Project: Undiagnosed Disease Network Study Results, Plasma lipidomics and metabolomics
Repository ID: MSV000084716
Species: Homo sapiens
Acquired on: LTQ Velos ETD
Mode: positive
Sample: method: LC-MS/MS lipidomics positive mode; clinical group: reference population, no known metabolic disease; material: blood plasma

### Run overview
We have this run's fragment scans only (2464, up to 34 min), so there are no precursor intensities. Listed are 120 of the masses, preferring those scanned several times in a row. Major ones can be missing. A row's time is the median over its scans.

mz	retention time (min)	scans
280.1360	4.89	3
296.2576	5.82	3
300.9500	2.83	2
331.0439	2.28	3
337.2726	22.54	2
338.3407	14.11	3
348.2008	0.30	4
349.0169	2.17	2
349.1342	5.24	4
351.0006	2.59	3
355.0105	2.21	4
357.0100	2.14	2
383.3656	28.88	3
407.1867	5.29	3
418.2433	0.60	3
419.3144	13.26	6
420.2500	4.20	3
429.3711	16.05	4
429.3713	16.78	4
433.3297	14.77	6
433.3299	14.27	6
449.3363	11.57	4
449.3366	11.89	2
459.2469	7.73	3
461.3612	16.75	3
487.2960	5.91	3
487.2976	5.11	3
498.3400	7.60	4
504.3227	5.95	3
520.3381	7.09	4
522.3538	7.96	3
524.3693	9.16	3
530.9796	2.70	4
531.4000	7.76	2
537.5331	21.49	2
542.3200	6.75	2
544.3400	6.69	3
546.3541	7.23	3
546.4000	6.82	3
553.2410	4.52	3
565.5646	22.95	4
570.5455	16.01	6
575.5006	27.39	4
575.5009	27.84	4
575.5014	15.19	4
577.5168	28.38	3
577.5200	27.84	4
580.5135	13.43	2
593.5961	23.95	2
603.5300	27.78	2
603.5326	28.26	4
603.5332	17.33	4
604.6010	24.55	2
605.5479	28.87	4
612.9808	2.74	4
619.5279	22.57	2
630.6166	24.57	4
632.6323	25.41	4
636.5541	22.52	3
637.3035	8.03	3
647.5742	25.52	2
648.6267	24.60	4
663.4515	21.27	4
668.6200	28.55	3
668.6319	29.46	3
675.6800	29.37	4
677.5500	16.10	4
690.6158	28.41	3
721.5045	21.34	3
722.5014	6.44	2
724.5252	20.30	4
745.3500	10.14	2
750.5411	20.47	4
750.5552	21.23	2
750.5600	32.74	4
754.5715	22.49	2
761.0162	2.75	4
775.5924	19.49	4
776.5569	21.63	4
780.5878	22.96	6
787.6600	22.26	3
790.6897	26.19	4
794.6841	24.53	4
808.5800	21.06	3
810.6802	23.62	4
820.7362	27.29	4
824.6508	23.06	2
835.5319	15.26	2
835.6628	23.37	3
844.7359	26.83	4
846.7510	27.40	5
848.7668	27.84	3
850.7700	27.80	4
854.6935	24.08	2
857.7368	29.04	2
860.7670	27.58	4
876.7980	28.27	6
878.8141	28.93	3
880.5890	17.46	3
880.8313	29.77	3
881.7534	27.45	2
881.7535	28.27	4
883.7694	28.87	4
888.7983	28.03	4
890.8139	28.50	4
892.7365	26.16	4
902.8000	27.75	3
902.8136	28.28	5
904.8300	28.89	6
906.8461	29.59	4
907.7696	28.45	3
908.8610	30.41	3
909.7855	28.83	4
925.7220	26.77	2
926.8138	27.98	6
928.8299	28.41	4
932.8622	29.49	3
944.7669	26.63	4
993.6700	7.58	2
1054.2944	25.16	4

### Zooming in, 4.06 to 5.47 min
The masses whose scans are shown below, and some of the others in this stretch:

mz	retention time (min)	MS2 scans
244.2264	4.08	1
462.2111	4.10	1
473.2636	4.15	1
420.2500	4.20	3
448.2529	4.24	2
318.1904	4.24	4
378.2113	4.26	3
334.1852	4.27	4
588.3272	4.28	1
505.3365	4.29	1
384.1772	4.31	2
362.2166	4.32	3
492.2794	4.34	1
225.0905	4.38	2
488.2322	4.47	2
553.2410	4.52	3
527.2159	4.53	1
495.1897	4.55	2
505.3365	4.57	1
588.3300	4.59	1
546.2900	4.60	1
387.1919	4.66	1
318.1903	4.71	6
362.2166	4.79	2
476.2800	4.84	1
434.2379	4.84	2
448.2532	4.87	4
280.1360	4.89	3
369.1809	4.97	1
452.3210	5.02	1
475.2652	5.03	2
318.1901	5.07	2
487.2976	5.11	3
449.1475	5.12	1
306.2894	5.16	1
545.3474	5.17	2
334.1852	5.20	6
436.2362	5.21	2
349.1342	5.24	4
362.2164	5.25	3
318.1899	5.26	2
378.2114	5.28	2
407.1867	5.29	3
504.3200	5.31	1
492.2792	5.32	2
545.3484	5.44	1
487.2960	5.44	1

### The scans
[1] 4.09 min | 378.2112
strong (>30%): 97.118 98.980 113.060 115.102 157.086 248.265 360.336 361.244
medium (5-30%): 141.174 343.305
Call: Tentative composition C17H32NO8+. A better scan would help confirm this. Much of the strong signal is not assigned to this ion.

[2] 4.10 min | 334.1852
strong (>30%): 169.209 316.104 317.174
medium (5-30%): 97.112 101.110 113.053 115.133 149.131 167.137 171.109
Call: The ion is C15H28NO7+. A better scan would help confirm this. Much of the strong signal is not assigned to this ion.

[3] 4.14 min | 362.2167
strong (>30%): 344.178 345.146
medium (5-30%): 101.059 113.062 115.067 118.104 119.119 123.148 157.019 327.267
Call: Tentative composition C17H32NO7+. A better scan would help confirm this. Much of the strong signal is not assigned to this ion.

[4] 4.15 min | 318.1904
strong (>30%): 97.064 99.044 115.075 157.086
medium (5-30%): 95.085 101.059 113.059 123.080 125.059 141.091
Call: Ion C15H28NO6+, likely [M+NH4]+ of C15H24O6; structure open. Estimated probability 0.88.
Structure candidates for C15H24O6 [M+NH4]+, most likely first:
- CC=COC1C(C2COC(C)(C)O2)OC2OC(C)(C)OC21, p=11%
- other, p=89%

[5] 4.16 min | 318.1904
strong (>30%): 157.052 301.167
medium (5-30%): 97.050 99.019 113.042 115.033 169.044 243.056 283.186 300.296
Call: The ion is C15H28NO6+. A better scan would help confirm this.

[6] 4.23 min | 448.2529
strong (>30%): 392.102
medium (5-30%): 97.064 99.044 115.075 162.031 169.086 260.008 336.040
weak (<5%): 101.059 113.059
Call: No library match. Formula: undetermined. Low-mass fragments fit 115.075 C6H11O2+, 99.044 C5H7O2+, 97.064 C6H9O+.

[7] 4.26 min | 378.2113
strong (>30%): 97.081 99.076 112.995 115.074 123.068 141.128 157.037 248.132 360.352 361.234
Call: Tentative composition C17H32NO8+. A better scan would help confirm this.

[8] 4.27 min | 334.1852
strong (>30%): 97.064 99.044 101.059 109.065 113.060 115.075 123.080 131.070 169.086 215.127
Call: Ion C15H28NO7+, likely [M+NH4]+ of C15H24O7; structure open. A better scan would help confirm this. Estimated probability 0.75.

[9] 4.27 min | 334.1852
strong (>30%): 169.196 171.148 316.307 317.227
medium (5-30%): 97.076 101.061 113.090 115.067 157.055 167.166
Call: The ion is C15H28NO7+. A better scan would help confirm this. Much of the strong signal is not assigned to this ion.

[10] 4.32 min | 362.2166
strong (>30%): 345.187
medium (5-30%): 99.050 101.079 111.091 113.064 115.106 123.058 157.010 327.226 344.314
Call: The ion is C17H32NO7+. A better scan would help confirm this.

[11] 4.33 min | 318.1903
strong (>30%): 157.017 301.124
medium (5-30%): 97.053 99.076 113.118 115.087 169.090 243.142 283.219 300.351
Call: The ion is C15H28NO6+. A better scan would help confirm this. Much of the strong signal is not assigned to this ion.

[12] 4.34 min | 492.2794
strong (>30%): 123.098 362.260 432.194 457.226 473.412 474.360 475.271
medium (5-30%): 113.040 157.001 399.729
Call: Tentative composition C23H42NO10+. A better scan would help confirm this. Much of the strong signal is not assigned to this ion.

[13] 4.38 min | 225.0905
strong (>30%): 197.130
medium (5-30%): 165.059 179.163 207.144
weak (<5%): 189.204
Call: The ion is C15H13O2+. A better scan would help confirm this. Much of the strong signal is not assigned to this ion.

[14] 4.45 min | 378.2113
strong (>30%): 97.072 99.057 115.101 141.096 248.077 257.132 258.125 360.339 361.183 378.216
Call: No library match. Formula: undetermined.

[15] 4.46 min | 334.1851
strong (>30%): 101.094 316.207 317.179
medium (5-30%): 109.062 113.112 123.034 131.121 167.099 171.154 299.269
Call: Tentative composition C15H28NO7+. A better scan would help confirm this. Much of the strong signal is not assigned to this ion.

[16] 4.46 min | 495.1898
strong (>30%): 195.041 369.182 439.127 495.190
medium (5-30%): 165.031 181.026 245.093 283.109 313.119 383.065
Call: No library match. Formula candidates: C21H37O9P2+, score 0.67. Top candidate: [M+H]+ of C21H36O9P2. Neutral losses: C4H8 to 439.127.

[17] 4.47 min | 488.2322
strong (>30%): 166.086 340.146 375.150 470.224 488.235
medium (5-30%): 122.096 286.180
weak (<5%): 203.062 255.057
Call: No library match. Formula candidates: C30H35NO3P+, score 0.77. Top candidate: [M+H]+ of C30H34NO3P. Low-mass fragments fit 166.086 C9H12NO2+, 122.096 C8H12N+.

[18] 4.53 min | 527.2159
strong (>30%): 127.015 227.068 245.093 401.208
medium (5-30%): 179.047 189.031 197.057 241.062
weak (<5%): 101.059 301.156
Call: Ion C22H41O10P2+, likely [M+H]+ of C22H40O10P2; structure open. Estimated probability 0.81.
Structure candidates for C22H40O10P2 [M+H]+, most likely first:
- COP(=O)(OC)OCC(CO)(CO)COP(=O)(OC)Oc1ccc(C(C)(C)C)cc1C(C)(C)C (in silico), p=14%
- other, p=86%

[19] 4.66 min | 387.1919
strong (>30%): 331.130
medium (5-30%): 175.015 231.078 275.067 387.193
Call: Tentative composition C22H23N6O+. May be an in-source fragment. Estimated probability 0.74.

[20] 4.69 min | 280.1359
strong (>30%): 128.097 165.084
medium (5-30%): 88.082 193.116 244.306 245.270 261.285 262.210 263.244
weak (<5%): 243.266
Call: The ion is C15H22NO2S+. A better scan would help confirm this.

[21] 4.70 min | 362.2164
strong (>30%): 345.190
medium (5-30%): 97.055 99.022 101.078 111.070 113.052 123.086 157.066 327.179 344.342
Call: The ion is C17H32NO7+. A better scan would help confirm this.

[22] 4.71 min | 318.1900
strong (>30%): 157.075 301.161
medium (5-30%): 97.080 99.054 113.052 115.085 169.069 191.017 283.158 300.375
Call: The ion is C15H28NO6+. A better scan would help confirm this.

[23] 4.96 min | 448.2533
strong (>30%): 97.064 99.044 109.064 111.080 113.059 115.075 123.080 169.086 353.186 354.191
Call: Tentative composition C21H38NO9+. Estimated probability 0.59.

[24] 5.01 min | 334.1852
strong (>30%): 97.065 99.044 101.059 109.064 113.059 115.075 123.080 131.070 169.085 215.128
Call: Ion C15H28NO7+, likely [M+NH4]+ of C15H24O7; structure open. A better scan would help confirm this. Estimated probability 0.75.

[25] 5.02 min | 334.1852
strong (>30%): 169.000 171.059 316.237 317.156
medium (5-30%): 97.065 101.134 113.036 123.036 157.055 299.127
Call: The ion is C15H28NO7+. A better scan would help confirm this. Much of the strong signal is not assigned to this ion.

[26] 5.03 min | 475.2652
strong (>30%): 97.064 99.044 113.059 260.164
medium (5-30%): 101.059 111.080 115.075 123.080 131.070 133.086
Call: Tentative composition C25H40NaO7+. A better scan would help confirm this. Estimated probability 0.73.

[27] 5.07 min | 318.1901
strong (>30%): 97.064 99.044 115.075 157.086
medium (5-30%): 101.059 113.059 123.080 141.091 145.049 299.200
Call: Ion C15H28NO6+, likely [M+NH4]+ of C15H24O6; structure open. Estimated probability 0.87.
Structure candidates for C15H24O6 [M+NH4]+, most likely first:
- CC=COC1C(C2COC(C)(C)O2)OC2OC(C)(C)OC21, p=11%
- other, p=89%

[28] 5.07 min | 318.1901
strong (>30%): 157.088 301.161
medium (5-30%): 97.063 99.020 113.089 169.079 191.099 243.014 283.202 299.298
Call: Tentative composition C15H28NO6+. A better scan would help confirm this.

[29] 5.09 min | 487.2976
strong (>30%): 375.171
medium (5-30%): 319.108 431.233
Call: Tentatively CC(C)(C)c1cc2c(c(C(C)(C)C)c1)OP(=O)(O)Oc1c(cc(C(C)(C)C)cc1C(C)(C)C)C2 (C29H43O4P, [M+H]+). Estimated probability 0.52.
Structure candidates for C29H43O4P [M+H]+, most likely first:
- CC(C)(C)c1cc2c(c(C(C)(C)C)c1)OP(=O)(O)Oc1c(cc(C(C)(C)C)cc1C(C)(C)C)C2, p=52%
- CC(C)(C)c1ccc2c(C(C)(C)C)c1Cc1c(C(C)(C)C)ccc(c1C(C)(C)C)OP(=O)(O)O2, p=4%
- COP1(=O)Oc2c(cc(C(C)(C)C)cc2C(C)(C)C)-c2cc(C(C)(C)C)cc(C(C)(C)C)c2O1, p=4%
- CC(C)(C)c1cc2c(c(C(C)(C)C)c1)Cc1c(cc(C(C)(C)C)cc1C(C)(C)C)OP(=O)(O)O2, p=4%
- other, p=36%

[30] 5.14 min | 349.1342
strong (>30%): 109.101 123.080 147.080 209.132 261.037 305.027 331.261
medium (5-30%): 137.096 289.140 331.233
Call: Tentative composition C22H22O2P+.

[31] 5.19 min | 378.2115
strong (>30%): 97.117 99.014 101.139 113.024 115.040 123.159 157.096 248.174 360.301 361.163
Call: Tentative composition C17H32NO8+. A better scan would help confirm this. Much of the strong signal is not assigned to this ion.

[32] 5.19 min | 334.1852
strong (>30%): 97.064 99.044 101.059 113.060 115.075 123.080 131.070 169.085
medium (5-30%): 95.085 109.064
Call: Ion C15H28NO7+, likely [M+NH4]+ of C15H24O7; structure open. A better scan would help confirm this. Estimated probability 0.75.

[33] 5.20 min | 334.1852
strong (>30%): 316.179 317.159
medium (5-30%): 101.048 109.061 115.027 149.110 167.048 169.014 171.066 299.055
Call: The ion is C15H28NO7+. A better scan would help confirm this.

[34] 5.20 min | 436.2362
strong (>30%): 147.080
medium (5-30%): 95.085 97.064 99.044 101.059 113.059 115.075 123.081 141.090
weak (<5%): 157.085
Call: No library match. Formula: undetermined. Low-mass fragments fit 141.090 C8H13O2+, 115.075 C6H11O2+, 113.059 C6H9O2+, 99.044 C5H7O2+, 97.064 C6H9O+.

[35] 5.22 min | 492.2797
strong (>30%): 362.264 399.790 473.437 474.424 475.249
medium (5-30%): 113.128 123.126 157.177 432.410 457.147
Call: Tentative composition C23H42NO10+. A better scan would help confirm this.

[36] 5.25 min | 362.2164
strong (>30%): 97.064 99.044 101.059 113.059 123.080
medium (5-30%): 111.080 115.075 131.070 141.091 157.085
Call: Ion C17H32NO7+, likely [M+NH4]+ of C17H28O7; structure open. Estimated probability 0.79.

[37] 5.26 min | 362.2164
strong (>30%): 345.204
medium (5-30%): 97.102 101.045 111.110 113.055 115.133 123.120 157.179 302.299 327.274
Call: The ion is C17H32NO7+. A better scan would help confirm this. Much of the strong signal is not assigned to this ion.

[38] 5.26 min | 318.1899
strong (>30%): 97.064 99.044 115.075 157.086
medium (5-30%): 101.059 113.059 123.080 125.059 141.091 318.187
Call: Ion C15H28NO6+, likely [M+NH4]+ of C15H24O6; structure open. Estimated probability 0.88.
Structure candidates for C15H24O6 [M+NH4]+, most likely first:
- CC=COC1C(C2COC(C)(C)O2)OC2OC(C)(C)OC21, p=11%
- other, p=89%

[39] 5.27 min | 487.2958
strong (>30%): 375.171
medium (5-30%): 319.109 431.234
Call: Tentatively CC(C)(C)c1cc2c(c(C(C)(C)C)c1)OP(=O)(O)Oc1c(cc(C(C)(C)C)cc1C(C)(C)C)C2 (C29H43O4P, [M+H]+). Estimated probability 0.54.
Structure candidates for C29H43O4P [M+H]+, most likely first:
- CC(C)(C)c1cc2c(c(C(C)(C)C)c1)OP(=O)(O)Oc1c(cc(C(C)(C)C)cc1C(C)(C)C)C2, p=54%
- CC(C)(C)c1ccc2c(C(C)(C)C)c1Cc1c(C(C)(C)C)ccc(c1C(C)(C)C)OP(=O)(O)O2, p=4%
- COP1(=O)Oc2c(cc(C(C)(C)C)cc2C(C)(C)C)-c2cc(C(C)(C)C)cc(C(C)(C)C)c2O1, p=4%
- CC(C)(C)c1cc2c(c(C(C)(C)C)c1)Cc1c(cc(C(C)(C)C)cc1C(C)(C)C)OP(=O)(O)O2, p=4%
- other, p=34%

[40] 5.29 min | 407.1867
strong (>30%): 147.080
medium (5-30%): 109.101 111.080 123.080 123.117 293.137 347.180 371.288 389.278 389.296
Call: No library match. Formula: undetermined. Low-mass fragments fit 123.117 C9H15+, 123.080 C8H11O+, 111.080 C7H11O+, 109.101 C8H13+.

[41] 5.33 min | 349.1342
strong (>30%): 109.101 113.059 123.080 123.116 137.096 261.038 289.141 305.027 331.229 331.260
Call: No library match. Formula: undetermined. Low-mass fragments fit 137.096 C9H13O+, 123.116 C9H15+, 123.080 C8H11O+, 113.059 C6H9O2+, 109.101 C8H13+.

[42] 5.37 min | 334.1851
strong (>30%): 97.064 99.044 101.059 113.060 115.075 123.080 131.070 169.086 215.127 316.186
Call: Ion C15H28NO7+, likely [M+NH4]+ of C15H24O7; structure open. A better scan would help confirm this. Estimated probability 0.75.

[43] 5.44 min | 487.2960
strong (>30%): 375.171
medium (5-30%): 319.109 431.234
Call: Tentatively CC(C)(C)c1cc2c(c(C(C)(C)C)c1)OP(=O)(O)Oc1c(cc(C(C)(C)C)cc1C(C)(C)C)C2 (C29H43O4P, [M+H]+). Estimated probability 0.54. Likely class: Organic phosphoric acids and derivatives.
Structure candidates for C29H43O4P [M+H]+, most likely first:
- CC(C)(C)c1cc2c(c(C(C)(C)C)c1)OP(=O)(O)Oc1c(cc(C(C)(C)C)cc1C(C)(C)C)C2, p=54%
- CC(C)(C)c1ccc2c(C(C)(C)C)c1Cc1c(C(C)(C)C)ccc(c1C(C)(C)C)OP(=O)(O)O2, p=4%
- COP1(=O)Oc2c(cc(C(C)(C)C)cc2C(C)(C)C)-c2cc(C(C)(C)C)cc(C(C)(C)C)c2O1, p=4%
- CC(C)(C)c1cc2c(c(C(C)(C)C)c1)Cc1c(cc(C(C)(C)C)cc1C(C)(C)C)OP(=O)(O)O2, p=4%
- other, p=34%

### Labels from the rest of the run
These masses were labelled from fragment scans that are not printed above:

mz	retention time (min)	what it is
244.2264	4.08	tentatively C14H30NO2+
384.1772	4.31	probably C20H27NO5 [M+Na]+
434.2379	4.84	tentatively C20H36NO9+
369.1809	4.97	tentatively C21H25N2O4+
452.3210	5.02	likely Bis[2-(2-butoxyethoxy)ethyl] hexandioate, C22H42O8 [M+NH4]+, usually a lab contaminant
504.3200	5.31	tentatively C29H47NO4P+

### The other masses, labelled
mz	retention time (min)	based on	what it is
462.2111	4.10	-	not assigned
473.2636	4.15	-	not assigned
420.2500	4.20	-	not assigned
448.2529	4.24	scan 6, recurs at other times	not assigned (perhaps background, or a peak's tail)
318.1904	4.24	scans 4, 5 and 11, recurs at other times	probably C15H24O6 [M+NH4]+ (perhaps background, or a peak's tail)
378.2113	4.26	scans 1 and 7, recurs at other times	tentatively C17H32NO8+ (the spectrum may be mixed) (perhaps background, or a peak's tail)
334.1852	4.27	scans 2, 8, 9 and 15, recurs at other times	probably C15H24O7 [M+NH4]+ (perhaps background, or a peak's tail)
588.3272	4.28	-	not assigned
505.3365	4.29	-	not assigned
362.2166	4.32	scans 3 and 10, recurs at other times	tentatively C17H32NO7+ (the spectrum may be mixed) (perhaps background, or a peak's tail)
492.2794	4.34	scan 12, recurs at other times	tentatively C23H42NO10+ (the spectrum may be mixed) (perhaps background, or a peak's tail)
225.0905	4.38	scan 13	probably C15H13O2+ (the spectrum may be mixed)
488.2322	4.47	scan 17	not assigned
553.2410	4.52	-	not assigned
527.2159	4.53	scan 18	probably C22H40O10P2 [M+H]+
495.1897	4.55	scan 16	not assigned
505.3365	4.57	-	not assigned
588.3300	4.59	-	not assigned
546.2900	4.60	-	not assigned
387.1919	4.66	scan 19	tentatively C22H23N6O+
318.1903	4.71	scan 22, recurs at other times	probably C15H28NO6+ (perhaps background, or a peak's tail)
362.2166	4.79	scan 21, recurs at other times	probably C17H32NO7+ (perhaps background, or a peak's tail)
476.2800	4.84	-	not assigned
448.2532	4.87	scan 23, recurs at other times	tentatively C21H38NO9+ (perhaps background, or a peak's tail)
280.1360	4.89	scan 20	probably C15H22NO2S+
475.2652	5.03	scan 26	tentatively C25H40NaO7+
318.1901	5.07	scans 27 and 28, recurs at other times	probably C15H24O6 [M+NH4]+ (perhaps background, or a peak's tail)
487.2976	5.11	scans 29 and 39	tentatively CC(C)(C)c1cc2c(c(C(C)(C)C)c1)OP(=O)(O)Oc1c(cc(C(C)(C)C)cc1C(C)(C)C)C2, C29H43O4P [M+H]+, usually a lab contaminant
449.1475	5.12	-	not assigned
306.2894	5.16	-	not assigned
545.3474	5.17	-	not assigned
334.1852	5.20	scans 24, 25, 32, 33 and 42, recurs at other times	probably C15H24O7 [M+NH4]+ (perhaps background, or a peak's tail)
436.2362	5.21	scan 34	not assigned
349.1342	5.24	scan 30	tentatively C22H22O2P+
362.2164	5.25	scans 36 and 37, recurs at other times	probably C17H28O7 [M+NH4]+ (perhaps background, or a peak's tail)
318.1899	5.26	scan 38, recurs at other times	probably C15H24O6 [M+NH4]+ (perhaps background, or a peak's tail)
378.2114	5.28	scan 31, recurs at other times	tentatively C17H32NO8+ (the spectrum may be mixed) (perhaps background, or a peak's tail)
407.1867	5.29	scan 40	not assigned
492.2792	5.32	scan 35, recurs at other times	tentatively C23H42NO10+ (perhaps background, or a peak's tail)
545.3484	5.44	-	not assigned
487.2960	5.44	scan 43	tentatively CC(C)(C)c1cc2c(c(C(C)(C)C)c1)OP(=O)(O)Oc1c(cc(C(C)(C)C)cc1C(C)(C)C)C2, C29H43O4P [M+H]+, usually a lab contaminant